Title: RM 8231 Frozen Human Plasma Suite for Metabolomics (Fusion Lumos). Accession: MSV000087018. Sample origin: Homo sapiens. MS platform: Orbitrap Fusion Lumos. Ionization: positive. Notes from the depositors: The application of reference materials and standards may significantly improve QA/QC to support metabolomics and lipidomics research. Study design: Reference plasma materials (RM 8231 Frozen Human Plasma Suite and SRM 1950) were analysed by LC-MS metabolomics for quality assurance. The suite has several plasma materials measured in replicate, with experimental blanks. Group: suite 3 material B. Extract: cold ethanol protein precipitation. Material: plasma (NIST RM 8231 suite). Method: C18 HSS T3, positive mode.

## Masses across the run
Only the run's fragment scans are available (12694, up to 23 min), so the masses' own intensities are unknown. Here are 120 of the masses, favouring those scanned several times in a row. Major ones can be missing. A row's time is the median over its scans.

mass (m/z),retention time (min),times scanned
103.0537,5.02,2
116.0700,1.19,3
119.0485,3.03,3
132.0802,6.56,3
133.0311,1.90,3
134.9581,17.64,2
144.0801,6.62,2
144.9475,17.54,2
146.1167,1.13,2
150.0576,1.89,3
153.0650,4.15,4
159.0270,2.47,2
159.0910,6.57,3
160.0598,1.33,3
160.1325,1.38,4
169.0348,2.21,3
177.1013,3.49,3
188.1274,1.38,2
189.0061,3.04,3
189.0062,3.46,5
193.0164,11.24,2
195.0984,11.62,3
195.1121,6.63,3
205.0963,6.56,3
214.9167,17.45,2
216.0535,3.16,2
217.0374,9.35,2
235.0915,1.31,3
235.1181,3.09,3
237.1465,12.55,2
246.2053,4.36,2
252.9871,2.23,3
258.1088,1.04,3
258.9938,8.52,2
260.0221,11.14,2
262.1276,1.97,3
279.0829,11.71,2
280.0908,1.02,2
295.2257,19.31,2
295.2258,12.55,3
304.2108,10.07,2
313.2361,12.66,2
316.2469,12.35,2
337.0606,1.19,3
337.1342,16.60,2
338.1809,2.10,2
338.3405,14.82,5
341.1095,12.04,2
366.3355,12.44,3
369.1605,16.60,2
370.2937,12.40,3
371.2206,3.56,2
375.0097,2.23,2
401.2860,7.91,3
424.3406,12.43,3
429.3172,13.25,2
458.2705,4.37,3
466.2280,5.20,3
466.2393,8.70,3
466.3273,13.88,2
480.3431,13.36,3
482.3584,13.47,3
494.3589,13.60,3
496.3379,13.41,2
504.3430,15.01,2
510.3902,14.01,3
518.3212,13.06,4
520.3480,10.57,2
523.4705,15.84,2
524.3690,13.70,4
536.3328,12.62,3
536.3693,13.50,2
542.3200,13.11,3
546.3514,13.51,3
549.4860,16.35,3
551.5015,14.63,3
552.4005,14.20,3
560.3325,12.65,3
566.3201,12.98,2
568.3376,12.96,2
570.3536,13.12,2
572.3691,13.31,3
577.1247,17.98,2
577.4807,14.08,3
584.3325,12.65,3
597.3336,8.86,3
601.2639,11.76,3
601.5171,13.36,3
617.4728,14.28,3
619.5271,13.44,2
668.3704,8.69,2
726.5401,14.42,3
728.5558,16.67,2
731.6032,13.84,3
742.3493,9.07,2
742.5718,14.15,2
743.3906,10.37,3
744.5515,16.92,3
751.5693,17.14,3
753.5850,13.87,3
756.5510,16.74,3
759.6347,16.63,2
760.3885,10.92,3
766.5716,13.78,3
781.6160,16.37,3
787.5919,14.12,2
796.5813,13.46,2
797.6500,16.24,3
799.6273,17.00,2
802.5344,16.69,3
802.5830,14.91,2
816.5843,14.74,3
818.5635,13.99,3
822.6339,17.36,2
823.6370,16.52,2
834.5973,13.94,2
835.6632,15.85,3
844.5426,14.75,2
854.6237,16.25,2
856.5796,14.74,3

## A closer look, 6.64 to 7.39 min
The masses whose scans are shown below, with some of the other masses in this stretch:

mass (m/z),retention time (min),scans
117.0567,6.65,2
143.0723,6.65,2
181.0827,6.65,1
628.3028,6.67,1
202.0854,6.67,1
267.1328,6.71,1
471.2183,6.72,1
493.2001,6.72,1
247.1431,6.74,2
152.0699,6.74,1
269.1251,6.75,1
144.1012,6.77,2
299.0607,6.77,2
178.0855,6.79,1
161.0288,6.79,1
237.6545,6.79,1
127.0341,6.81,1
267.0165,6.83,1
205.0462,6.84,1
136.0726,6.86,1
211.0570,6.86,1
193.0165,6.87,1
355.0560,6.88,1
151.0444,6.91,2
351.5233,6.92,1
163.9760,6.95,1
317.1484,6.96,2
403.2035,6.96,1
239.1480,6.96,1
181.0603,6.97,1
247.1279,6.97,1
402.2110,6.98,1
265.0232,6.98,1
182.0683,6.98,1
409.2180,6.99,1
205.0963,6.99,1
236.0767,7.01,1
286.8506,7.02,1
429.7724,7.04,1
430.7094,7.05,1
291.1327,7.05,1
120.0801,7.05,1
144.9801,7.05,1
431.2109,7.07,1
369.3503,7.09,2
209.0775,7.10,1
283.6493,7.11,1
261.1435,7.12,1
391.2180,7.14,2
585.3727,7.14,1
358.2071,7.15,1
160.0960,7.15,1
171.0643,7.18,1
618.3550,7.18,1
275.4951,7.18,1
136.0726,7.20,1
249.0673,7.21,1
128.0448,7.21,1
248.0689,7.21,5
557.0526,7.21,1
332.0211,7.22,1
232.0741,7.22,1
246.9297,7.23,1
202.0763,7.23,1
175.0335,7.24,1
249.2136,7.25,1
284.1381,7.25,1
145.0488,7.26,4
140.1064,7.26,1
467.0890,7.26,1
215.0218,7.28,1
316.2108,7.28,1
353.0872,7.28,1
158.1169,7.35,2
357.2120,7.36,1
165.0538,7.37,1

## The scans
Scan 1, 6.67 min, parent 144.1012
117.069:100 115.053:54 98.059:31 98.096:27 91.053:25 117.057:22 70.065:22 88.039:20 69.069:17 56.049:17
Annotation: The ion is C7H14NO2+. A better scan would help confirm this.

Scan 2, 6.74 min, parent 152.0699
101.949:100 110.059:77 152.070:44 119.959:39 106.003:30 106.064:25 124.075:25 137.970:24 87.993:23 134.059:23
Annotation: The ion is C8H10NO2+. Estimated probability 0.97.
Assigned peaks:
  106.064: C7H8N+ loss of CH2O2
  110.059: C6H8NO+ loss of C2H2O
  124.075: C7H10NO+ loss of CO
  134.059: C8H8NO+ loss of H2O
  152.070: C8H10NO2+ precursor

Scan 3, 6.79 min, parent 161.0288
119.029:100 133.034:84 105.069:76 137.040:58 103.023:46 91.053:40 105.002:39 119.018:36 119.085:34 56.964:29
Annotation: Losses from the precursor: CO to 133.034, C2H2O to 119.018.

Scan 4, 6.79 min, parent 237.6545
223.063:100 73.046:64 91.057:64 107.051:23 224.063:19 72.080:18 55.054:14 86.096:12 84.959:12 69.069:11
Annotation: Unknown.

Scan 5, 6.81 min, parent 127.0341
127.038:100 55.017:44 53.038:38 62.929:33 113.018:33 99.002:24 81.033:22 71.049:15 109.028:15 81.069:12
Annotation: Losses from the precursor: C2H4 to 99.002. Small ions: 71.049 C4H7O+.

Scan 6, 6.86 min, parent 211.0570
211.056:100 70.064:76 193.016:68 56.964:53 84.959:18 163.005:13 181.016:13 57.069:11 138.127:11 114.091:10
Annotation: Small ions: 57.069 C4H9+.

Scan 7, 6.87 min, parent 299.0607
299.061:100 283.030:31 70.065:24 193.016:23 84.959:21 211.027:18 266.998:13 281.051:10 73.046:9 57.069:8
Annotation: Small ions: 70.065 C4H8N+, 57.069 C4H9+. Often a marker: 70.065 (proline immonium); isomers are possible.

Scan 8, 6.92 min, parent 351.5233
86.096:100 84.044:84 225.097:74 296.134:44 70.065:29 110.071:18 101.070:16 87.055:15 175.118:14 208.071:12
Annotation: Small ions: 110.071 C5H8N3+, 101.070 C4H9N2O+, 87.055 C3H7N2O+, 86.096 C5H12N+, 84.044 C4H6NO+, 70.065 C4H8N+. Often a marker: 110.071 (histidine immonium), 84.044 (glutamate or glutamine fragment), 70.065 (proline immonium); isomers are possible.

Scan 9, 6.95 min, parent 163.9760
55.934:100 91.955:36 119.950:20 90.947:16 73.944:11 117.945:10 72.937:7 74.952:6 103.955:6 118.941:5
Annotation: Likely inorganic or metal-containing ion. Estimated probability 0.80.

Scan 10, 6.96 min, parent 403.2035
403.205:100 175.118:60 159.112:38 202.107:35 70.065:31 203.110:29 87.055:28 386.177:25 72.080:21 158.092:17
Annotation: The ion at 202.107 would be the monomer if this is a proton-bound dimer. Small ions: 87.055 C3H7N2O+, 72.080 C4H10N+, 70.065 C4H8N+. Often a marker: 70.065 (proline immonium); isomers are possible.

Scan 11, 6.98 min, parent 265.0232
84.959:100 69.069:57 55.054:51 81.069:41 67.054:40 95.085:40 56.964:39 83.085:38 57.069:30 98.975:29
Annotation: Small ions: 57.069 C4H9+, 55.054 C4H7+.

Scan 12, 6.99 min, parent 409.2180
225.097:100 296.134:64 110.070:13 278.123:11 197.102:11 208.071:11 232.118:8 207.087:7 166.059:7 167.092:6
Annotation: Tentative composition C18H29N6O5+. Estimated probability 0.54.
Assigned peaks:
  110.070: C5H8N3+
  166.059: C7H8N3O2+
  167.092: C7H11N4O+
  197.102: C8H13N4O2+
  207.087: C9H11N4O2+
  208.071: C9H10N3O3+
  225.097: C9H13N4O3+
  232.118: C11H14N5O+
  278.123: C12H16N5O3+
  296.134: C14H20N2O5+•

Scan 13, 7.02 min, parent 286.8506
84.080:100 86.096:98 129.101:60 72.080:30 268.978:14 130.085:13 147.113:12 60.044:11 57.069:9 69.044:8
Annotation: Small ions: 86.096 C5H12N+, 84.080 C5H10N+, 72.080 C4H10N+, 69.044 C3H5N2+, 60.044 C2H6NO+, 57.069 C4H9+. Often a marker: 86.096 (leucine or isoleucine immonium), 84.080 (lysine or pipecolate immonium); isomers are possible.

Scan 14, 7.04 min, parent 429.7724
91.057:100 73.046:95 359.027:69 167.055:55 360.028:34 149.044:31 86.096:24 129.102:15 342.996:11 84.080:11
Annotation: Likely siloxane background ion. Estimated probability 0.95.

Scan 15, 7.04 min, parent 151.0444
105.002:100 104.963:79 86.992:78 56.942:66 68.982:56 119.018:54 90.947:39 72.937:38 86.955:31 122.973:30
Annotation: Losses from the precursor: CH4O to 119.018, C2H6O to 105.002.

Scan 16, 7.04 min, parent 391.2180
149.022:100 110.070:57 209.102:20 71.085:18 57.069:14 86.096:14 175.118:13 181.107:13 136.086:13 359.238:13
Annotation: Small ions: 136.086 C7H10N3+, 110.070 C5H8N3+, 86.096 C5H12N+, 71.085 C5H11+, 57.069 C4H9+. Often a marker: 110.070 (histidine immonium); isomers are possible.

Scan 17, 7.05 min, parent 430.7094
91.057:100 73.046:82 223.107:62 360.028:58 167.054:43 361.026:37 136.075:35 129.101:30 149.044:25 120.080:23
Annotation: Small ions: 149.044 C5H9O5+, 136.075 C8H10NO+, 129.101 C6H13N2O+, 120.080 C8H10N+. Often a marker: 136.075 (tyrosine immonium), 120.080 (phenylalanine immonium); isomers are possible.

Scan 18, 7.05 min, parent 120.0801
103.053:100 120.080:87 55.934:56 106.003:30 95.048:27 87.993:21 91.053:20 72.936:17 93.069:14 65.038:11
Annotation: The ion is C8H10N+.

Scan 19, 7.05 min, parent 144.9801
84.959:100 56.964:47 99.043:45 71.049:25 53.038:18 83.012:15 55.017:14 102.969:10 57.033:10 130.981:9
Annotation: Losses from the precursor: C2H2O to 102.969, C2H4O2 to 84.959.

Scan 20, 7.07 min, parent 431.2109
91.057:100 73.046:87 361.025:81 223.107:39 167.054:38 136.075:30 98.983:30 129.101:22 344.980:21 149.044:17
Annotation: Small ions: 149.044 C5H9O5+, 136.075 C8H10NO+, 129.101 C6H13N2O+. Often a marker: 136.075 (tyrosine immonium); isomers are possible.

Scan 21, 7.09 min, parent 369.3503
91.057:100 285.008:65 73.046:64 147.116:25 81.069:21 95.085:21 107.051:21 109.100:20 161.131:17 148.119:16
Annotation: The ion is C27H45+. A better scan would help confirm this. Some main peaks are unassigned, so the spectrum may be mixed.

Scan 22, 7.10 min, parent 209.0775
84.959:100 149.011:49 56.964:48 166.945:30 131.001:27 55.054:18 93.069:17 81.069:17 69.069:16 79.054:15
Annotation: Tentative composition C9H14NaO4+. This ion alone may not settle the call. Some main peaks are unassigned, so the spectrum may be mixed.

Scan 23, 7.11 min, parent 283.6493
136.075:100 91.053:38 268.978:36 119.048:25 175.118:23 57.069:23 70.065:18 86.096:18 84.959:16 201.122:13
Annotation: Small ions: 70.065 C4H8N+, 57.069 C4H9+. Often a marker: 70.065 (proline immonium); isomers are possible.

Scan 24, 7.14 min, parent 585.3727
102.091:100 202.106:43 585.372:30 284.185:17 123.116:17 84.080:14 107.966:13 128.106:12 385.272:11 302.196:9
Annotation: Tentative composition C30H53N2O9+. Estimated probability 0.69.
Assigned peaks:
  84.080: C5H10N+
  102.091: C5H12NO+
  123.116: C9H15+
  128.106: C7H14NO+
  202.106: C9H16NO4+
  585.372: C30H53N2O9+ precursor
Chance of each structure for C30H52N2O9 [M+H]+:
  10% CC1(C)CC(OC(=O)CCC(=O)OC2CC(C)(C)N(CCOC(=O)CCC(=O)O)C(C)(C)C2)CC(C)(C)N1CCO (in silico)
  90% other

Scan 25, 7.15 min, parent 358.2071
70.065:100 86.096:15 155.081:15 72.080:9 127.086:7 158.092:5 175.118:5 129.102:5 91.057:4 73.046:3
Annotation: Tentative composition C15H28N5O5+. Estimated probability 0.70.
Assigned peaks:
  70.065: C4H8N+
  72.080: C4H10N+
  86.096: C5H12N+
  127.086: C6H11N2O+
  129.102: C6H13N2O+
  155.081: C7H11N2O2+
  158.092: C6H12N3O2+
  175.118: C6H15N4O2+

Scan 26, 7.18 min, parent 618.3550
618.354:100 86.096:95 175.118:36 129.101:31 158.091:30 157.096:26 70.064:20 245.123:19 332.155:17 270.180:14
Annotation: Small ions: 158.091 C6H12N3O2+, 157.096 C7H13N2O2+, 129.101 C6H13N2O+, 86.096 C5H12N+, 70.064 C4H8N+. Often a marker: 86.096 (leucine or isoleucine immonium), 70.064 (proline immonium); isomers are possible.

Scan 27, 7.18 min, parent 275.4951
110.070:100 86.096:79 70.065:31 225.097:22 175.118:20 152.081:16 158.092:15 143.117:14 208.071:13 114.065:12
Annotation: Small ions: 70.065 C4H8N+. Often a marker: 70.065 (proline immonium); isomers are possible.

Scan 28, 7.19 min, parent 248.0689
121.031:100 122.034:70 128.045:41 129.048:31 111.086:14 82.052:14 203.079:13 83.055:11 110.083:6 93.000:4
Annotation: [M+H]+ of C8H13N3O4S, probably tinidazole, CCS(=O)(=O)CCn1c([N+](=O)[O-])cnc1C. Estimated probability 0.86. Likely class: Azoles.
Assigned peaks:
  93.000: C2H5O2S+
  121.031: C4H9O2S+
  122.034: C5H4N3O+
  128.045: C4H6N3O2+
  129.048: C5H9N2S+
Chance of each structure for C8H13N3O4S [M+H]+:
  86% tinidazole, CCS(=O)(=O)CCn1c([N+](=O)[O-])cnc1C
  14% other

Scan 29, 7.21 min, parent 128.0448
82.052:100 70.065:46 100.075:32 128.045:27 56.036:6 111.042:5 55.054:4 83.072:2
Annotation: The ion is C4H6N3O2+. May be an in-source fragment.

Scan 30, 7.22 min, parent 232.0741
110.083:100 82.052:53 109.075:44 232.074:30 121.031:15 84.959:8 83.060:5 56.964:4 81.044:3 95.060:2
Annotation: [M+H]+ of C8H13N3O3S; best candidate, uncertain: 1-(2-ethylsulfonylethyl)-2-methyl-5-nitrosoimidazole, CCS(=O)(=O)CCn1c(N=O)cnc1C. Estimated probability 0.70.
Assigned peaks:
  83.060: C4H7N2+
  109.075: C6H9N2+
  121.031: C4H9O2S+
  232.074: C8H14N3O3S+ precursor
Chance of each structure for C8H13N3O3S [M+H]+:
  70% 1-(2-ethylsulfonylethyl)-2-methyl-5-nitrosoimidazole, CCS(=O)(=O)CCn1c(N=O)cnc1C
  30% other

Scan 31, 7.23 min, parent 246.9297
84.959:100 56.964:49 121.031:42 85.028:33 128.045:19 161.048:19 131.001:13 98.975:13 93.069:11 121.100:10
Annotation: Not annotated.

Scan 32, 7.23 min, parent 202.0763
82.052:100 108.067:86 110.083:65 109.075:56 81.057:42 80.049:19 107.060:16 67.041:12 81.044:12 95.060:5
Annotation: Small ions: 109.075 C6H9N2+, 107.060 C6H7N2+, 95.060 C5H7N2+, 81.044 C4H5N2+.

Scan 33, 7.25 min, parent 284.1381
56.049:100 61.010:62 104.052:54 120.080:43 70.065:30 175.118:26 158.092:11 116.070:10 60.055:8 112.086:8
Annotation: Small ions: 158.092 C6H12N3O2+, 120.080 C8H10N+, 116.070 C5H10NO2+, 112.086 C5H10N3+, 70.065 C4H8N+, 56.049 C3H6N+. Often a marker: 120.080 (phenylalanine immonium), 70.065 (proline immonium); isomers are possible.

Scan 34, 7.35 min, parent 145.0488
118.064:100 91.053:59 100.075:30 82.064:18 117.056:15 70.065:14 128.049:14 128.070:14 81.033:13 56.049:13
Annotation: Losses from the precursor: CH2O2 + H2O to 81.033. Small ions: 91.053 C7H7+, 82.064 C5H8N+, 81.033 C5H5O+. Often a marker: 91.053 (benzyl or tropylium); isomers are possible.

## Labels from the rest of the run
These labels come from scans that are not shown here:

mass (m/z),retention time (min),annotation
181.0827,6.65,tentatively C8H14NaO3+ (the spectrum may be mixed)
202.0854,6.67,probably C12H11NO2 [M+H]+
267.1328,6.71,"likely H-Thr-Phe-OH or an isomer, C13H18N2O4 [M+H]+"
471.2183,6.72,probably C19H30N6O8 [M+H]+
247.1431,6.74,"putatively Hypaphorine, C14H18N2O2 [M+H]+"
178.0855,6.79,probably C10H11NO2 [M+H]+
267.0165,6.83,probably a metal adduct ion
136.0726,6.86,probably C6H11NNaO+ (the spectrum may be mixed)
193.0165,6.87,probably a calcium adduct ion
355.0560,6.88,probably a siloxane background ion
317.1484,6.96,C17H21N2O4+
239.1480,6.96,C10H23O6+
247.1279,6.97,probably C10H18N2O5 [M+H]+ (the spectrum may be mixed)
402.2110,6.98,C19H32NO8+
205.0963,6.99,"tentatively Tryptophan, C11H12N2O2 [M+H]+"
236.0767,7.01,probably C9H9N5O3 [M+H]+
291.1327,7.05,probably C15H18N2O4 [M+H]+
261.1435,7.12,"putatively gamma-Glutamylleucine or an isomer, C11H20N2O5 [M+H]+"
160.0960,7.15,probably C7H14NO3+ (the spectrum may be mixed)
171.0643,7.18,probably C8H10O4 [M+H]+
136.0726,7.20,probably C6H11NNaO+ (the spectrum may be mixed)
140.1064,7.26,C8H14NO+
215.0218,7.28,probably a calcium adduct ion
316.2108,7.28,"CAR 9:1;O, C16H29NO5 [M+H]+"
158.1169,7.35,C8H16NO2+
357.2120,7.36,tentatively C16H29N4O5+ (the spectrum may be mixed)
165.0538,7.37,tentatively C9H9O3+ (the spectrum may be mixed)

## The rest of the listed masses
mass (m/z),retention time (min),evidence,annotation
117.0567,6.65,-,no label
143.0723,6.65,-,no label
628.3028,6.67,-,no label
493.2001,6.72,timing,probably [M+Na]+ of the molecule that gives 471.2183 (C19H30N6O8)
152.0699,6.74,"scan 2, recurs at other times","C8H10NO2+ (perhaps background, or a peak's tail)"
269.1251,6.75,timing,probably [M+Na]+ of the molecule that gives 247.1431 (putatively Hypaphorine)
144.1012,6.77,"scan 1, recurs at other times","probably C7H14NO2+ (perhaps background, or a peak's tail)"
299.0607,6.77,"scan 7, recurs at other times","no label (perhaps background, or a peak's tail)"
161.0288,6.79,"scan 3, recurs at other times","no label (perhaps background, or a peak's tail)"
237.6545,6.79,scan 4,no label
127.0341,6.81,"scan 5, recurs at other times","no label (perhaps background, or a peak's tail)"
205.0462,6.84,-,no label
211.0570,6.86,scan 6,no label
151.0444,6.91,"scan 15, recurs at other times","no label (perhaps background, or a peak's tail)"
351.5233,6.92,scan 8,no label
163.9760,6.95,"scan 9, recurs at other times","probably an inorganic or metal-containing ion (perhaps background, or a peak's tail)"
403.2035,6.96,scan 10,no label
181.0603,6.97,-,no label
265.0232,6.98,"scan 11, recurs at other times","no label (perhaps background, or a peak's tail)"
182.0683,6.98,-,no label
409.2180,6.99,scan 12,tentatively C18H29N6O5+
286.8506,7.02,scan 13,no label
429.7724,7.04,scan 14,probably a siloxane background ion
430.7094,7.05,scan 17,no label
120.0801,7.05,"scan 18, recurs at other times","probably C8H10N+ (perhaps background, or a peak's tail)"
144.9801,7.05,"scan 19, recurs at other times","no label (perhaps background, or a peak's tail)"
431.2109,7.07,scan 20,no label
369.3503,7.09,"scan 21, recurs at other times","probably C27H45+ (the spectrum may be mixed) (perhaps background, or a peak's tail)"
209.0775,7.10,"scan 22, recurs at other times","tentatively C9H14NaO4+ (the spectrum may be mixed) (perhaps background, or a peak's tail)"
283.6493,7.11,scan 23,no label
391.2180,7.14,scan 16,no label
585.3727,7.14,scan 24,tentatively C30H53N2O9+
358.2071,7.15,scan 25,tentatively C15H28N5O5+
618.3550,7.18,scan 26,no label
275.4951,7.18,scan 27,no label
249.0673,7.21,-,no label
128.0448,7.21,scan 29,probably C4H6N3O2+
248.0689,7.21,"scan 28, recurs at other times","likely tinidazole, C8H13N3O4S [M+H]+ (perhaps background, or a peak's tail)"
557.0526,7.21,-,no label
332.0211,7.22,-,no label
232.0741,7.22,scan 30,"tentatively 1-(2-ethylsulfonylethyl)-2-methyl-5-nitrosoimidazole, C8H13N3O3S [M+H]+"
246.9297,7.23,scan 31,no label
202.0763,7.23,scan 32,no label
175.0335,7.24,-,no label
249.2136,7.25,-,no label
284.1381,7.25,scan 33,no label
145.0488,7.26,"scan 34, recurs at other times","no label (perhaps background, or a peak's tail)"
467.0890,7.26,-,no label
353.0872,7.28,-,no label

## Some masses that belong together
- At 6.72 min, 2 masses probably come from one molecule, C19H30N6O8: 471.2183 [M+H]+ and 493.2001 [M+Na]+.
- At 6.74 min, 2 masses probably come from one molecule, putatively Hypaphorine (C14H18N2O2): 247.1431 [M+H]+ and 269.1251 [M+Na]+.